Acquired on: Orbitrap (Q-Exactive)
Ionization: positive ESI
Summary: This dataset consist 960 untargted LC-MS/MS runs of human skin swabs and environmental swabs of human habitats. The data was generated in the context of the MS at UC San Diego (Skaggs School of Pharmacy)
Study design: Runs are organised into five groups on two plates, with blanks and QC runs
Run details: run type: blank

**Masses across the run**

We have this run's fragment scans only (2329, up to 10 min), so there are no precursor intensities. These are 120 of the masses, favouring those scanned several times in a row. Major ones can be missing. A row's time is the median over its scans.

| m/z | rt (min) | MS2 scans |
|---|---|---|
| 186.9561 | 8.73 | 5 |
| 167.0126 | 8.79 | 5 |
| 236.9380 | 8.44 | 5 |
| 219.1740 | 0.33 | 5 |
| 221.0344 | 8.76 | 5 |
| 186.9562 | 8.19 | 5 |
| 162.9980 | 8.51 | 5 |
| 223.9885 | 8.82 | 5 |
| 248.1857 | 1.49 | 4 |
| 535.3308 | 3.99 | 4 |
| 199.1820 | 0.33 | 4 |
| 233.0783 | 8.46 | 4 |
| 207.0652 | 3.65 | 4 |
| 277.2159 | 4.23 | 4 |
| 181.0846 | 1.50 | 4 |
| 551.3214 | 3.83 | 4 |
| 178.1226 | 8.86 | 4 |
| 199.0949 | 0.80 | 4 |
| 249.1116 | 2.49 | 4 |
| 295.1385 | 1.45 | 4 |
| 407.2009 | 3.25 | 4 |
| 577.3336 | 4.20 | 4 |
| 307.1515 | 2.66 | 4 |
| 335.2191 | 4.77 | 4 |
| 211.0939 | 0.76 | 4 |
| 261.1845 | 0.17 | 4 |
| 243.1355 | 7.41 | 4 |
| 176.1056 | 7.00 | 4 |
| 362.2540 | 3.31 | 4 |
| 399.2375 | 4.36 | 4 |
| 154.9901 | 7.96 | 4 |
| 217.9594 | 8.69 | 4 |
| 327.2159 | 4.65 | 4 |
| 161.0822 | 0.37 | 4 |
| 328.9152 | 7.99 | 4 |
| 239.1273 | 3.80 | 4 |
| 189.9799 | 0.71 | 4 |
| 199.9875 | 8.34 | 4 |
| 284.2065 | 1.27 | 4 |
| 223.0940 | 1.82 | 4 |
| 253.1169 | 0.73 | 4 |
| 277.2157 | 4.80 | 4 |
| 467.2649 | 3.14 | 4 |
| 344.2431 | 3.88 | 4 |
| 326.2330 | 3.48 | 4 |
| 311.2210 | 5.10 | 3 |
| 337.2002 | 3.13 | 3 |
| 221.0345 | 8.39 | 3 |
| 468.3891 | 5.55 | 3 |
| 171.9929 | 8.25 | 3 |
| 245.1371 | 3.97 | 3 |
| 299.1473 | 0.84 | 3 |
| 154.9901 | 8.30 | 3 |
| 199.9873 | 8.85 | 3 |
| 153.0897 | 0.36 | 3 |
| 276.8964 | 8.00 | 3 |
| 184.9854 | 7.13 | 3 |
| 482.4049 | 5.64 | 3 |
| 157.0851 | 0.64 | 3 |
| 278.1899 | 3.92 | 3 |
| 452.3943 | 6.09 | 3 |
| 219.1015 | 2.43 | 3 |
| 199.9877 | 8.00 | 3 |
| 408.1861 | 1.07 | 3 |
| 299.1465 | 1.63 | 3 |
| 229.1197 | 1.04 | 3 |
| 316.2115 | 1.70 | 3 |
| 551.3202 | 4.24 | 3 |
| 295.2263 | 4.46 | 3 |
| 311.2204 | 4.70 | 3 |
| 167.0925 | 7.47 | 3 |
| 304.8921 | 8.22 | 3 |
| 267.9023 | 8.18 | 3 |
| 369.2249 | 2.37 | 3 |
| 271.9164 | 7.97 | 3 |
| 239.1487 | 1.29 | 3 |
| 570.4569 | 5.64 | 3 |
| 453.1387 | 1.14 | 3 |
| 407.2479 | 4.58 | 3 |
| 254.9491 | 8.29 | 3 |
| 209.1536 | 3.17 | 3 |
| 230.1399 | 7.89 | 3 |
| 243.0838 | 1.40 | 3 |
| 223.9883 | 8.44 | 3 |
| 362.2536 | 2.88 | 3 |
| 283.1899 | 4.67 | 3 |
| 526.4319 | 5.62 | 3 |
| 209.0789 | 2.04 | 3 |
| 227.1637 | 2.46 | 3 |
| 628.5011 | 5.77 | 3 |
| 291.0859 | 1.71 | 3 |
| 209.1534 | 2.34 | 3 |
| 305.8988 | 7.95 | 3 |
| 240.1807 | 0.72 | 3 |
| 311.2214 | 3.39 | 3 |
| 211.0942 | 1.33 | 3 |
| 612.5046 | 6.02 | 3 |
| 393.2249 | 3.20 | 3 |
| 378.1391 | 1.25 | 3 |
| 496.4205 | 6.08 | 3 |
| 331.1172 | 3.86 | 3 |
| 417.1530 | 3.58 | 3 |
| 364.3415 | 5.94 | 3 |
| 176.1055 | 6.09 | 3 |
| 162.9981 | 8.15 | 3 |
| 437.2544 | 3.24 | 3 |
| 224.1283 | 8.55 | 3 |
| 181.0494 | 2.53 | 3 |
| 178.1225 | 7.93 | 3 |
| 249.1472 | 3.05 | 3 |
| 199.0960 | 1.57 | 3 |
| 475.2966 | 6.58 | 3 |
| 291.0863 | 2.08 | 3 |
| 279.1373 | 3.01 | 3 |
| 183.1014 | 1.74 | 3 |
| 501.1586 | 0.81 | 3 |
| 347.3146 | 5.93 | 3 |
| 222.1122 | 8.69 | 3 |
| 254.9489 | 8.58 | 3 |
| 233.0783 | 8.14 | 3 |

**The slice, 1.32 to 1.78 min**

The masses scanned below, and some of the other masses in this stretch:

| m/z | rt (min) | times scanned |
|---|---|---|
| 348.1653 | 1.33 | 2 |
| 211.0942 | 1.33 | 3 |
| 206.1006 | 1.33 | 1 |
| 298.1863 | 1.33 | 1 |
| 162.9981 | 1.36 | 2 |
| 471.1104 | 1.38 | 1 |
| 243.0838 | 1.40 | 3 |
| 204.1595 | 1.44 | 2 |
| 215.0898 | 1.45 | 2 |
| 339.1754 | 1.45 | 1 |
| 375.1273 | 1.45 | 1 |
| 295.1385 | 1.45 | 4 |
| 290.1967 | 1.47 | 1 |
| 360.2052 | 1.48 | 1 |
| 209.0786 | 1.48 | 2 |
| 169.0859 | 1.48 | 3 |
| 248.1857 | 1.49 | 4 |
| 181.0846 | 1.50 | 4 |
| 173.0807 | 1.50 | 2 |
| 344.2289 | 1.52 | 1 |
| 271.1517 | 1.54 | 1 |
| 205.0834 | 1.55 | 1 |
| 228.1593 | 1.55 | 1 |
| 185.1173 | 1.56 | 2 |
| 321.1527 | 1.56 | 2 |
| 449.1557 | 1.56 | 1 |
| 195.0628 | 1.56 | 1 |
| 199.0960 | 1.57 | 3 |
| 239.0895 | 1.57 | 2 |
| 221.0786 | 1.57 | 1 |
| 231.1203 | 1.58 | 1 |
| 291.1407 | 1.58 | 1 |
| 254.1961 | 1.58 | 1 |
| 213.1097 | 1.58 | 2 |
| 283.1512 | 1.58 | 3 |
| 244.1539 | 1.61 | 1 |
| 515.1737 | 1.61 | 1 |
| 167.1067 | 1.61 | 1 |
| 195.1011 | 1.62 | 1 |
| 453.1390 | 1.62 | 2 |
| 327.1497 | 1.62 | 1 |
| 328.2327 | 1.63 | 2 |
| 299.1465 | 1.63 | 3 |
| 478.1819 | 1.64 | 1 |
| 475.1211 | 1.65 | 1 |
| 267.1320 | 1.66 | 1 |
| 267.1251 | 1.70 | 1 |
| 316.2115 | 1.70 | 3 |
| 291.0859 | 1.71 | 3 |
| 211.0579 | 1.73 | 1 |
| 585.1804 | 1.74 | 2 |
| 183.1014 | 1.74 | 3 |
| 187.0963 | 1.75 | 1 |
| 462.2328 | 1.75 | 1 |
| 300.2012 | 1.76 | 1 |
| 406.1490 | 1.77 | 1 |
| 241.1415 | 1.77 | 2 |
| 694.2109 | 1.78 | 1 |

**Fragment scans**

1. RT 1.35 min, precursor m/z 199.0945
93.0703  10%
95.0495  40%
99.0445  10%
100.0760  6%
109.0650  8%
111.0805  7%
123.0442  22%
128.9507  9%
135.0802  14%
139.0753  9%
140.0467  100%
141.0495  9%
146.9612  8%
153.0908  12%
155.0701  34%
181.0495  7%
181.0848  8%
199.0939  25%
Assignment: Fragments with one fitting formula: 155.0701 C8H11O3+, 123.0442 C7H7O2+. No confident formula. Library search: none.

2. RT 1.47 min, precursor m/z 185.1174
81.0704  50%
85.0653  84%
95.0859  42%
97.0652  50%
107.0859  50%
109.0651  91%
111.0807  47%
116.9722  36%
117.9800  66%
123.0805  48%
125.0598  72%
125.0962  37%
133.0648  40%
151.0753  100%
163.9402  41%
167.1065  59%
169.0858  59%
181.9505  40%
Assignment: The ion is C10H17O3+.
Peak assignments:
- m/z 81.0704 C6H9+
- m/z 85.0653 C5H9O+
- m/z 95.0859 C7H11+
- m/z 97.0652 C6H9O+
- m/z 107.0859 C8H11+
- m/z 109.0651 C7H9O+
- m/z 111.0807 C7H11O+
- m/z 125.0598 C7H9O2+
- m/z 133.0648 C9H9O+
- m/z 151.0753 C9H11O2+
- m/z 167.1065 C10H15O2+
- m/z 169.0858 C9H13O3+

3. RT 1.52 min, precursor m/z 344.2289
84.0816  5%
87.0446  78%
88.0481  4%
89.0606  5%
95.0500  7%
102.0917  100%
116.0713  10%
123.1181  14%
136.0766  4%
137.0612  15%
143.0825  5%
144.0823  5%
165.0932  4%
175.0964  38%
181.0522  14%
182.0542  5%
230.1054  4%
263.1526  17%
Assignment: Ion formula probably C14H34NO8+. A better scan would help confirm this.
Peak assignments:
- m/z 87.0446 C4H7O2+
- m/z 89.0606 C4H9O2+
- m/z 95.0500 C6H7O+
- m/z 175.0964 C8H15O4+

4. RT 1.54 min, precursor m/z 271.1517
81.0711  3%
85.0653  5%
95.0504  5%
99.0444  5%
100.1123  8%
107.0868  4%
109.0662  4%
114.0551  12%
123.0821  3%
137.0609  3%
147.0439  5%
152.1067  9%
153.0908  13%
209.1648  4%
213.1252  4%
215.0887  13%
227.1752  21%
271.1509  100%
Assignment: Neutral losses: C4H8 to 215.0887. Fragments with one fitting formula: 100.1123 C6H14N+, 85.0653 C5H9O+. No confident formula. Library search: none.

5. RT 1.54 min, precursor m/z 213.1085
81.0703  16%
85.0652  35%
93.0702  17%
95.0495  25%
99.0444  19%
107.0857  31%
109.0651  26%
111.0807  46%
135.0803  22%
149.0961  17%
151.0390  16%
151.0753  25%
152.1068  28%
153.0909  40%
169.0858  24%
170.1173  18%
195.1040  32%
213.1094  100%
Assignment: Fragments with one fitting formula: 85.0652 C5H9O+. No confident formula. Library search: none.

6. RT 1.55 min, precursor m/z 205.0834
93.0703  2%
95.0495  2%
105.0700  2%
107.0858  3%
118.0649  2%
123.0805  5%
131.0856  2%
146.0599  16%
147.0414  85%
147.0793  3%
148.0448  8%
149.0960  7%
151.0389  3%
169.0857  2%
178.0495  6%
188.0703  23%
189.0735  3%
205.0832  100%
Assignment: Ion formula probably C10H14NaO3+.
Peak assignments:
- m/z 147.0414 C7H8NaO2+
- m/z 205.0832 C10H14NaO3+ precursor

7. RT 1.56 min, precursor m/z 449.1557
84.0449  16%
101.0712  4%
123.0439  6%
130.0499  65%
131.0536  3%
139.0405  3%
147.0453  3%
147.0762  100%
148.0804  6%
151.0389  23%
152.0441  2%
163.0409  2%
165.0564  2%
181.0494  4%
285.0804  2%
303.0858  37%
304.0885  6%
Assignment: C21H25N2O9+; most likely C21H24N2O9 as [M+H]+. No structure assigned.
Possible structures for C21H24N2O9 [M+H]+ (probability):
- NC(=O)CCC(NCc1c(O)cc(O)c2c1OC(c1ccc(O)c(O)c1)C(O)C2)C(=O)O (in silico): 15%
- other: 85%
Peak assignments:
- m/z 84.0449 C4H6NO+
- m/z 123.0439 C7H7O2+
- m/z 130.0499 C5H8NO3+
- m/z 147.0762 C5H11N2O3+
- m/z 151.0389 C8H7O3+
- m/z 303.0858 C16H15O6+

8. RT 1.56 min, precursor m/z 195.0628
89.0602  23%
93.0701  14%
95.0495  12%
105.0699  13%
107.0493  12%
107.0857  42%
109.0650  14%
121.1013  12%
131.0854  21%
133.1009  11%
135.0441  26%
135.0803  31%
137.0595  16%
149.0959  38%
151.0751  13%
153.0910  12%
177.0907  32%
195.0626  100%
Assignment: Ion formula probably C8H12NaO4+.

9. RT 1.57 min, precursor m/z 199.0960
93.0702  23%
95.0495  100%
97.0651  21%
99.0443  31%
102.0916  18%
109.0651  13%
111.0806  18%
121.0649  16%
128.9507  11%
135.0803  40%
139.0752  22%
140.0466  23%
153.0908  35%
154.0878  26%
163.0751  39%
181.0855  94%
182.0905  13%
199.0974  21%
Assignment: C10H15O4+; most likely C10H14O4 as [M+H]+. No structure assigned.
Peak assignments:
- m/z 93.0702 C7H9+
- m/z 95.0495 C6H7O+
- m/z 97.0651 C6H9O+
- m/z 99.0443 C5H7O2+
- m/z 109.0651 C7H9O+
- m/z 111.0806 C7H11O+
- m/z 121.0649 C8H9O+
- m/z 139.0752 C8H11O2+
- m/z 140.0466 C7H8O3+•
- m/z 153.0908 C9H13O2+
- m/z 163.0751 C10H11O2+
- m/z 181.0855 C10H13O3+
- m/z 199.0974 C10H15O4+ precursor

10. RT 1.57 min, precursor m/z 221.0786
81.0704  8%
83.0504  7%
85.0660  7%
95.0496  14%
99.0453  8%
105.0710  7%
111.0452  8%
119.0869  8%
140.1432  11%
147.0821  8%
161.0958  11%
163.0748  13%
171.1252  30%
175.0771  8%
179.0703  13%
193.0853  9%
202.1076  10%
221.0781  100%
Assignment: Appears at about the same time as scan 9, and together they fit one molecule, C10H14O4, as [M+H]+ there and [M+Na]+ here. That would make the ion C10H14NaO4+.

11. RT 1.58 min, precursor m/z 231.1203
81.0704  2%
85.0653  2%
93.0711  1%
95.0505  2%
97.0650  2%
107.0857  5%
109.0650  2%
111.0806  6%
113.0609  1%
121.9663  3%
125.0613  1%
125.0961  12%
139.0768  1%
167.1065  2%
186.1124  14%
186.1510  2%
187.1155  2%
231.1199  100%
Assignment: The ion is C9H20NaO5+. This ion alone may not settle the call.

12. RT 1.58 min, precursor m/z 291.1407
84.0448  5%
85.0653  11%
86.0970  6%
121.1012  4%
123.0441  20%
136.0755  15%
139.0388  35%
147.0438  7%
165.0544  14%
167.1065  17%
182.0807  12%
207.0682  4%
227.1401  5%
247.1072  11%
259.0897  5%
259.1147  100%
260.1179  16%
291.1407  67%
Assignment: Neutral losses: CH4O to 259.1147. Fragments with one fitting formula: 123.0441 C7H7O2+, 86.0970 C5H12N+, 85.0653 C5H9O+, 84.0448 C4H6NO+. No confident formula. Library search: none.

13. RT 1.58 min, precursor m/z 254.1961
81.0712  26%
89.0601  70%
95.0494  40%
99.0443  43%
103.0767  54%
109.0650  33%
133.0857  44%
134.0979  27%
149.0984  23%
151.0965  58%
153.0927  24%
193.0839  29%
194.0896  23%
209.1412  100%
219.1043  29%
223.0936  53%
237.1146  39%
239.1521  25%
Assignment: Ion formula probably C11H28NO5+.

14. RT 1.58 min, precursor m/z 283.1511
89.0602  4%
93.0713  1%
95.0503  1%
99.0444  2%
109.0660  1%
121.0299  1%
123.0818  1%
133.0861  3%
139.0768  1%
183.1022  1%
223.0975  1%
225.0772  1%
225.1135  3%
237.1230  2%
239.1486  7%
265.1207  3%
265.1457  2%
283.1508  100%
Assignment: Ion formula probably C13H24NaO5+. A better scan would help confirm this.

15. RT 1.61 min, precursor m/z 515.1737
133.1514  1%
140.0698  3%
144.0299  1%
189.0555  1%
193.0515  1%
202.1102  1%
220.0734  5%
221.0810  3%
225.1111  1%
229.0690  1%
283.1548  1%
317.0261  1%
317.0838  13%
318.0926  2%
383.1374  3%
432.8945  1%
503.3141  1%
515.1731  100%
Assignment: Ion formula probably C21H32NaO13+. A better scan would help confirm this.
Possible structures for C21H32O13 [M+Na]+ (probability):
- COc1cc(COC2OC(COC3OCC(O)(CO)C3O)C(O)C(O)C2O)cc(OC)c1OC: 20%
- other: 80%
Peak assignments:
- m/z 189.0555 C11H9O3+
- m/z 220.0734 C12H12O4+•
- m/z 221.0810 C12H13O4+
- m/z 229.0690 C8H14NaO6+
- m/z 283.1548 C15H23O5+
- m/z 317.0838 C11H18NaO9+
- m/z 515.1731 C21H32NaO13+ precursor

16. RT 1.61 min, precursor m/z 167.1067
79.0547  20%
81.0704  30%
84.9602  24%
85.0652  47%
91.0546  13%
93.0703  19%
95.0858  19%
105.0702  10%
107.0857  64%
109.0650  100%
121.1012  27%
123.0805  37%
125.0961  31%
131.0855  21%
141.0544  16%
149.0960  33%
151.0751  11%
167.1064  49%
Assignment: The ion is C10H15O2+.
Peak assignments:
- m/z 79.0547 C6H7+
- m/z 81.0704 C6H9+
- m/z 85.0652 C5H9O+
- m/z 91.0546 C7H7+
- m/z 93.0703 C7H9+
- m/z 95.0858 C7H11+
- m/z 105.0702 C8H9+
- m/z 107.0857 C8H11+
- m/z 109.0650 C7H9O+
- m/z 131.0855 C10H11+
- m/z 149.0960 C10H13O+
- m/z 151.0751 C9H11O2+
- m/z 167.1064 C10H15O2+ precursor

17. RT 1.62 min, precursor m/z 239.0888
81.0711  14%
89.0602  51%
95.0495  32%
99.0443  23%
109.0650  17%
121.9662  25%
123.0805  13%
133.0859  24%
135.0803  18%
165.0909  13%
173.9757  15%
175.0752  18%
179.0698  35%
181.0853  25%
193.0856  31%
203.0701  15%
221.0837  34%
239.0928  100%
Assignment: Ion formula probably C12H15O5+.
Peak assignments:
- m/z 89.0602 C4H9O2+
- m/z 95.0495 C6H7O+
- m/z 99.0443 C5H7O2+
- m/z 109.0650 C7H9O+
- m/z 165.0909 C10H13O2+
- m/z 175.0752 C11H11O2+
- m/z 179.0698 C10H11O3+
- m/z 181.0853 C10H13O3+
- m/z 193.0856 C11H13O3+
- m/z 203.0701 C12H11O3+
- m/z 239.0928 C12H15O5+ precursor

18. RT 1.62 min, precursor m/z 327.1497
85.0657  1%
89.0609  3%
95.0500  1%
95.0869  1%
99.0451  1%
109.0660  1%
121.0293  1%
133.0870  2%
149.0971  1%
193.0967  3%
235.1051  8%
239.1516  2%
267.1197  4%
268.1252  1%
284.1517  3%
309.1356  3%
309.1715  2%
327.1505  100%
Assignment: No confident formula. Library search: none.

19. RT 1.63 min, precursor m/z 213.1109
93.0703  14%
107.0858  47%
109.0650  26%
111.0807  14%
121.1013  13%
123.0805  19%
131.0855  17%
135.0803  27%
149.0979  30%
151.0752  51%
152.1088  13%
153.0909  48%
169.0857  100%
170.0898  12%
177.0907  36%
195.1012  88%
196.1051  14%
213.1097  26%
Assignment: C11H17O4+; most likely C11H16O4 as [M+H]+. No structure assigned. A better scan would help confirm this.
Possible structures for C11H16O4 [M+H]+ (probability):
- Piterrione D, CC(=O)CCC1=C(CC(C)O)C(=O)OC1: 11%
- 6,7-dihydroxy-2-propyl-2,4-octadien-4-olide, CCCC1=CC(=CC(O)C(C)O)OC1=O: 3%
- other: 86%
Peak assignments:
- m/z 93.0703 C7H9+
- m/z 107.0858 C8H11+
- m/z 109.0650 C7H9O+
- m/z 111.0807 C7H11O+
- m/z 131.0855 C10H11+
- m/z 151.0752 C9H11O2+
- m/z 153.0909 C9H13O2+
- m/z 169.0857 C9H13O3+
- m/z 177.0907 C11H13O2+
- m/z 195.1012 C11H15O3+

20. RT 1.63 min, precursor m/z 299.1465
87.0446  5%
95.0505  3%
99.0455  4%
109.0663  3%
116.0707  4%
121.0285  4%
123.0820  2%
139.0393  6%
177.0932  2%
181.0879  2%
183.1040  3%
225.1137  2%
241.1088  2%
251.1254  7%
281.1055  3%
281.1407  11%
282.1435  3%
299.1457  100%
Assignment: Fragments with one fitting formula: 116.0707 C5H10NO2+, 87.0446 C4H7O2+. No confident formula. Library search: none.

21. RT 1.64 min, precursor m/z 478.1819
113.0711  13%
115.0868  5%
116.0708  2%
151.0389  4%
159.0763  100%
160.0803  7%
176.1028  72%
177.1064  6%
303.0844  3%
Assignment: Formula candidates: C22H28N3O9+ 0.51; C23H32N3O4S2+ 0.35. If right, neutral C22H27N3O9, [M+H]+. If C22H28N3O9+: assigned product ions: 176.1028 C6H14N3O3+, 159.0763 C6H11N2O3+, 151.0389 C8H7O3+, 115.0868 C5H11N2O+, 113.0711 C5H9N2O+. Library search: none.

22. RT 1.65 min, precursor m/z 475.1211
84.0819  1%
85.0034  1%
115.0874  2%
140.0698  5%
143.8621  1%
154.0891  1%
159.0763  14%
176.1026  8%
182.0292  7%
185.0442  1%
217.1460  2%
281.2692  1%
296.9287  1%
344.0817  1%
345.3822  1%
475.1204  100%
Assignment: The ion is C21H24NaO11+. This ion alone may not settle the call.

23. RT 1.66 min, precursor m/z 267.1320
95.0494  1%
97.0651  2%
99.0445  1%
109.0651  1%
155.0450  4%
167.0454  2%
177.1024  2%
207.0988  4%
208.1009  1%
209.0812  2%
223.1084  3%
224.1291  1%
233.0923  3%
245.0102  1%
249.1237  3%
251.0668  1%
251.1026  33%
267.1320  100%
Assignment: Fragments with one fitting formula: 155.0450 C6H7N2O3+, 97.0651 C6H9O+. No confident formula. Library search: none.

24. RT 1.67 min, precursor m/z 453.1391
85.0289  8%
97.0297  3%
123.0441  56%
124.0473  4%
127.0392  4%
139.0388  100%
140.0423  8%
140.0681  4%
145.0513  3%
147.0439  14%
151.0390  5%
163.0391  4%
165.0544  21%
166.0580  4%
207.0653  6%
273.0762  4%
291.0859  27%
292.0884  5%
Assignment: [M+H]+ of C21H24O11; a weak lead is Catechin 7-O-glucopyranoside, OCC1OC(Oc2cc(O)c3c(c2)OC(c2ccc(O)c(O)c2)C(O)C3)C(O)C(O)C1O or something close to it. Likely class: Flavonoids.
Peak assignments:
- m/z 85.0289 C4H5O2+
- m/z 123.0441 C7H7O2+
- m/z 139.0388 C7H7O3+
- m/z 147.0439 C9H7O2+
- m/z 151.0390 C8H7O3+
- m/z 165.0544 C9H9O3+
- m/z 207.0653 C11H11O4+
- m/z 291.0859 C15H15O6+

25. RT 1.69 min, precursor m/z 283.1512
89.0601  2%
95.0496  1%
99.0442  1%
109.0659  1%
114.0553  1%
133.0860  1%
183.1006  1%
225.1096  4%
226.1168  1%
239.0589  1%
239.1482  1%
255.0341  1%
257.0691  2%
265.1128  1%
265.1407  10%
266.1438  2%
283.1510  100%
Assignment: C13H24NaO5+; most likely C13H24O5 as [M+Na]+. No structure assigned. A better scan would help confirm this.
Peak assignments:
- m/z 89.0601 C4H9O2+
- m/z 95.0496 C6H7O+
- m/z 99.0442 C5H7O2+
- m/z 133.0860 C6H13O3+
- m/z 225.1096 C10H18NaO4+
- m/z 265.1407 C13H22NaO4+
- m/z 283.1510 C13H24NaO5+ precursor

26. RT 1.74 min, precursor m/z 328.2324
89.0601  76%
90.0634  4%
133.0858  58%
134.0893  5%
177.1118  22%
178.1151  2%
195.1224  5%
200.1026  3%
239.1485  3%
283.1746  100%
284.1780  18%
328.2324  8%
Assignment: [M+NH4]+ of C14H30O7; best candidate, uncertain: CCOCCOCCOCCOCCOCCOCCO. Likely class: Organooxygen compounds.
Possible structures for C14H30O7 [M+NH4]+ (probability):
- CCOCCOCCOCCOCCOCCOCCO: 62%
- other: 38%
Peak assignments:
- m/z 89.0601 C4H9O2+
- m/z 133.0858 C6H13O3+
- m/z 177.1118 C8H17O4+
- m/z 195.1224 C8H19O5+
- m/z 283.1746 C12H27O7+
- m/z 328.2324 C14H34NO7+ precursor

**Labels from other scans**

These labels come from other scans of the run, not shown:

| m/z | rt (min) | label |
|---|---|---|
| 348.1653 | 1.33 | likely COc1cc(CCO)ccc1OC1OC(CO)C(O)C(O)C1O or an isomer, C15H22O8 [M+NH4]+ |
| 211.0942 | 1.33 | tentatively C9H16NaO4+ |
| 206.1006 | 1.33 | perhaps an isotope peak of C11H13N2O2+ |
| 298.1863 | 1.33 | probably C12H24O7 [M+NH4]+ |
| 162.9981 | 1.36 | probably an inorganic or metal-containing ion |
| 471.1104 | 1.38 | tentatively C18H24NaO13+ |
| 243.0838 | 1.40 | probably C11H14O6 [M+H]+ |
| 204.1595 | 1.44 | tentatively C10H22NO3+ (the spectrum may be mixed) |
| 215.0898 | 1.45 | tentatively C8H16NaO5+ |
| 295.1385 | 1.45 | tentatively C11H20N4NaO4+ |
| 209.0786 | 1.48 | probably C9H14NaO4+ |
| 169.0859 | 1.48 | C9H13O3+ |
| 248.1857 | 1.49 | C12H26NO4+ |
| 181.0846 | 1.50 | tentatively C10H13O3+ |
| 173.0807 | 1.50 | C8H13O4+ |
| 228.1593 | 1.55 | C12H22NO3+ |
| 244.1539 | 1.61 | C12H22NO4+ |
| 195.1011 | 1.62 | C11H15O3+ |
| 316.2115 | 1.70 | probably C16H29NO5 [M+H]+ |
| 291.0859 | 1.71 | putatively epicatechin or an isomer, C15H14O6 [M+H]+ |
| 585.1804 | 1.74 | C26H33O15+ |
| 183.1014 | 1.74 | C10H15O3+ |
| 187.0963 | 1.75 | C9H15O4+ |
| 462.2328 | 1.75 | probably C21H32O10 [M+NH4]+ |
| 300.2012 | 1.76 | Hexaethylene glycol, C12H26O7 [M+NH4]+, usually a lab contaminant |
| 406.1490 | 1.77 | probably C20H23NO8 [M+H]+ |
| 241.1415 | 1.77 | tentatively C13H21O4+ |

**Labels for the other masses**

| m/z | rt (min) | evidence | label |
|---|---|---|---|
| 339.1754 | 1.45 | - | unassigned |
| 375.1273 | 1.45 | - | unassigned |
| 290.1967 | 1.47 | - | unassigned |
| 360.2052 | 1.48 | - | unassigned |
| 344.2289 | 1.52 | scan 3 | tentatively C14H34NO8+ |
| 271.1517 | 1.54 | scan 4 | unassigned |
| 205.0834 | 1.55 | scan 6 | tentatively C10H14NaO3+ |
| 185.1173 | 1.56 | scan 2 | C10H17O3+ |
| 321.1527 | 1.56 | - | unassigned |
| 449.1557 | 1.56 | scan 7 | probably C21H24N2O9 [M+H]+ |
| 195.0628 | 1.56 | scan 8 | tentatively C8H12NaO4+ |
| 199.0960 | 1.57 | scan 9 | probably C10H14O4 [M+H]+ |
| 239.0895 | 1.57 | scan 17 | tentatively C12H15O5+ |
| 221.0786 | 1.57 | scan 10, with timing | probably [M+Na]+ of the molecule that gives 199.0960 (C10H14O4) |
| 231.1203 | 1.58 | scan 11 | probably C9H20NaO5+ |
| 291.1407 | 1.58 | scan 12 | unassigned |
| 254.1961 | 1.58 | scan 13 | tentatively C11H28NO5+ |
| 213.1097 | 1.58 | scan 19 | probably C11H16O4 [M+H]+ |
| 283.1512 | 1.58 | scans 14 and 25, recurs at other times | probably C13H24O5 [M+Na]+ (perhaps background, or a peak's tail) |
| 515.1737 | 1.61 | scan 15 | tentatively C21H32NaO13+ |
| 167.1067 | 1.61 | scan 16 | C10H15O2+ |
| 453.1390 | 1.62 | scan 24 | tentatively Catechin 7-O-glucopyranoside or an isomer, C21H24O11 [M+H]+ |
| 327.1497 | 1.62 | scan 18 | unassigned |
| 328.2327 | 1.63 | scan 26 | tentatively CCOCCOCCOCCOCCOCCOCCO, C14H30O7 [M+NH4]+, usually a lab contaminant |
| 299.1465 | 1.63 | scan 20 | unassigned |
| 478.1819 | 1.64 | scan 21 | unassigned |
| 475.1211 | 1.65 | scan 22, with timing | probably [M+Na]+ of the molecule that gives 453.1390 (tentatively Catechin 7-O-glucopyranoside or an isomer) |
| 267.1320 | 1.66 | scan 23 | unassigned |
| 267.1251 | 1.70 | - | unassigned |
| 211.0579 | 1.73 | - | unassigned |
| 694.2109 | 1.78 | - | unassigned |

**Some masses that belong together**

- At 1.57 min, 2 masses probably come from one molecule, C10H14O4: 199.0960 [M+H]+ and 221.0786 [M+Na]+.
- At 1.62 min, 2 masses probably come from one molecule, tentatively Catechin 7-O-glucopyranoside or an isomer (C21H24O11): 453.1390 [M+H]+ and 475.1211 [M+Na]+.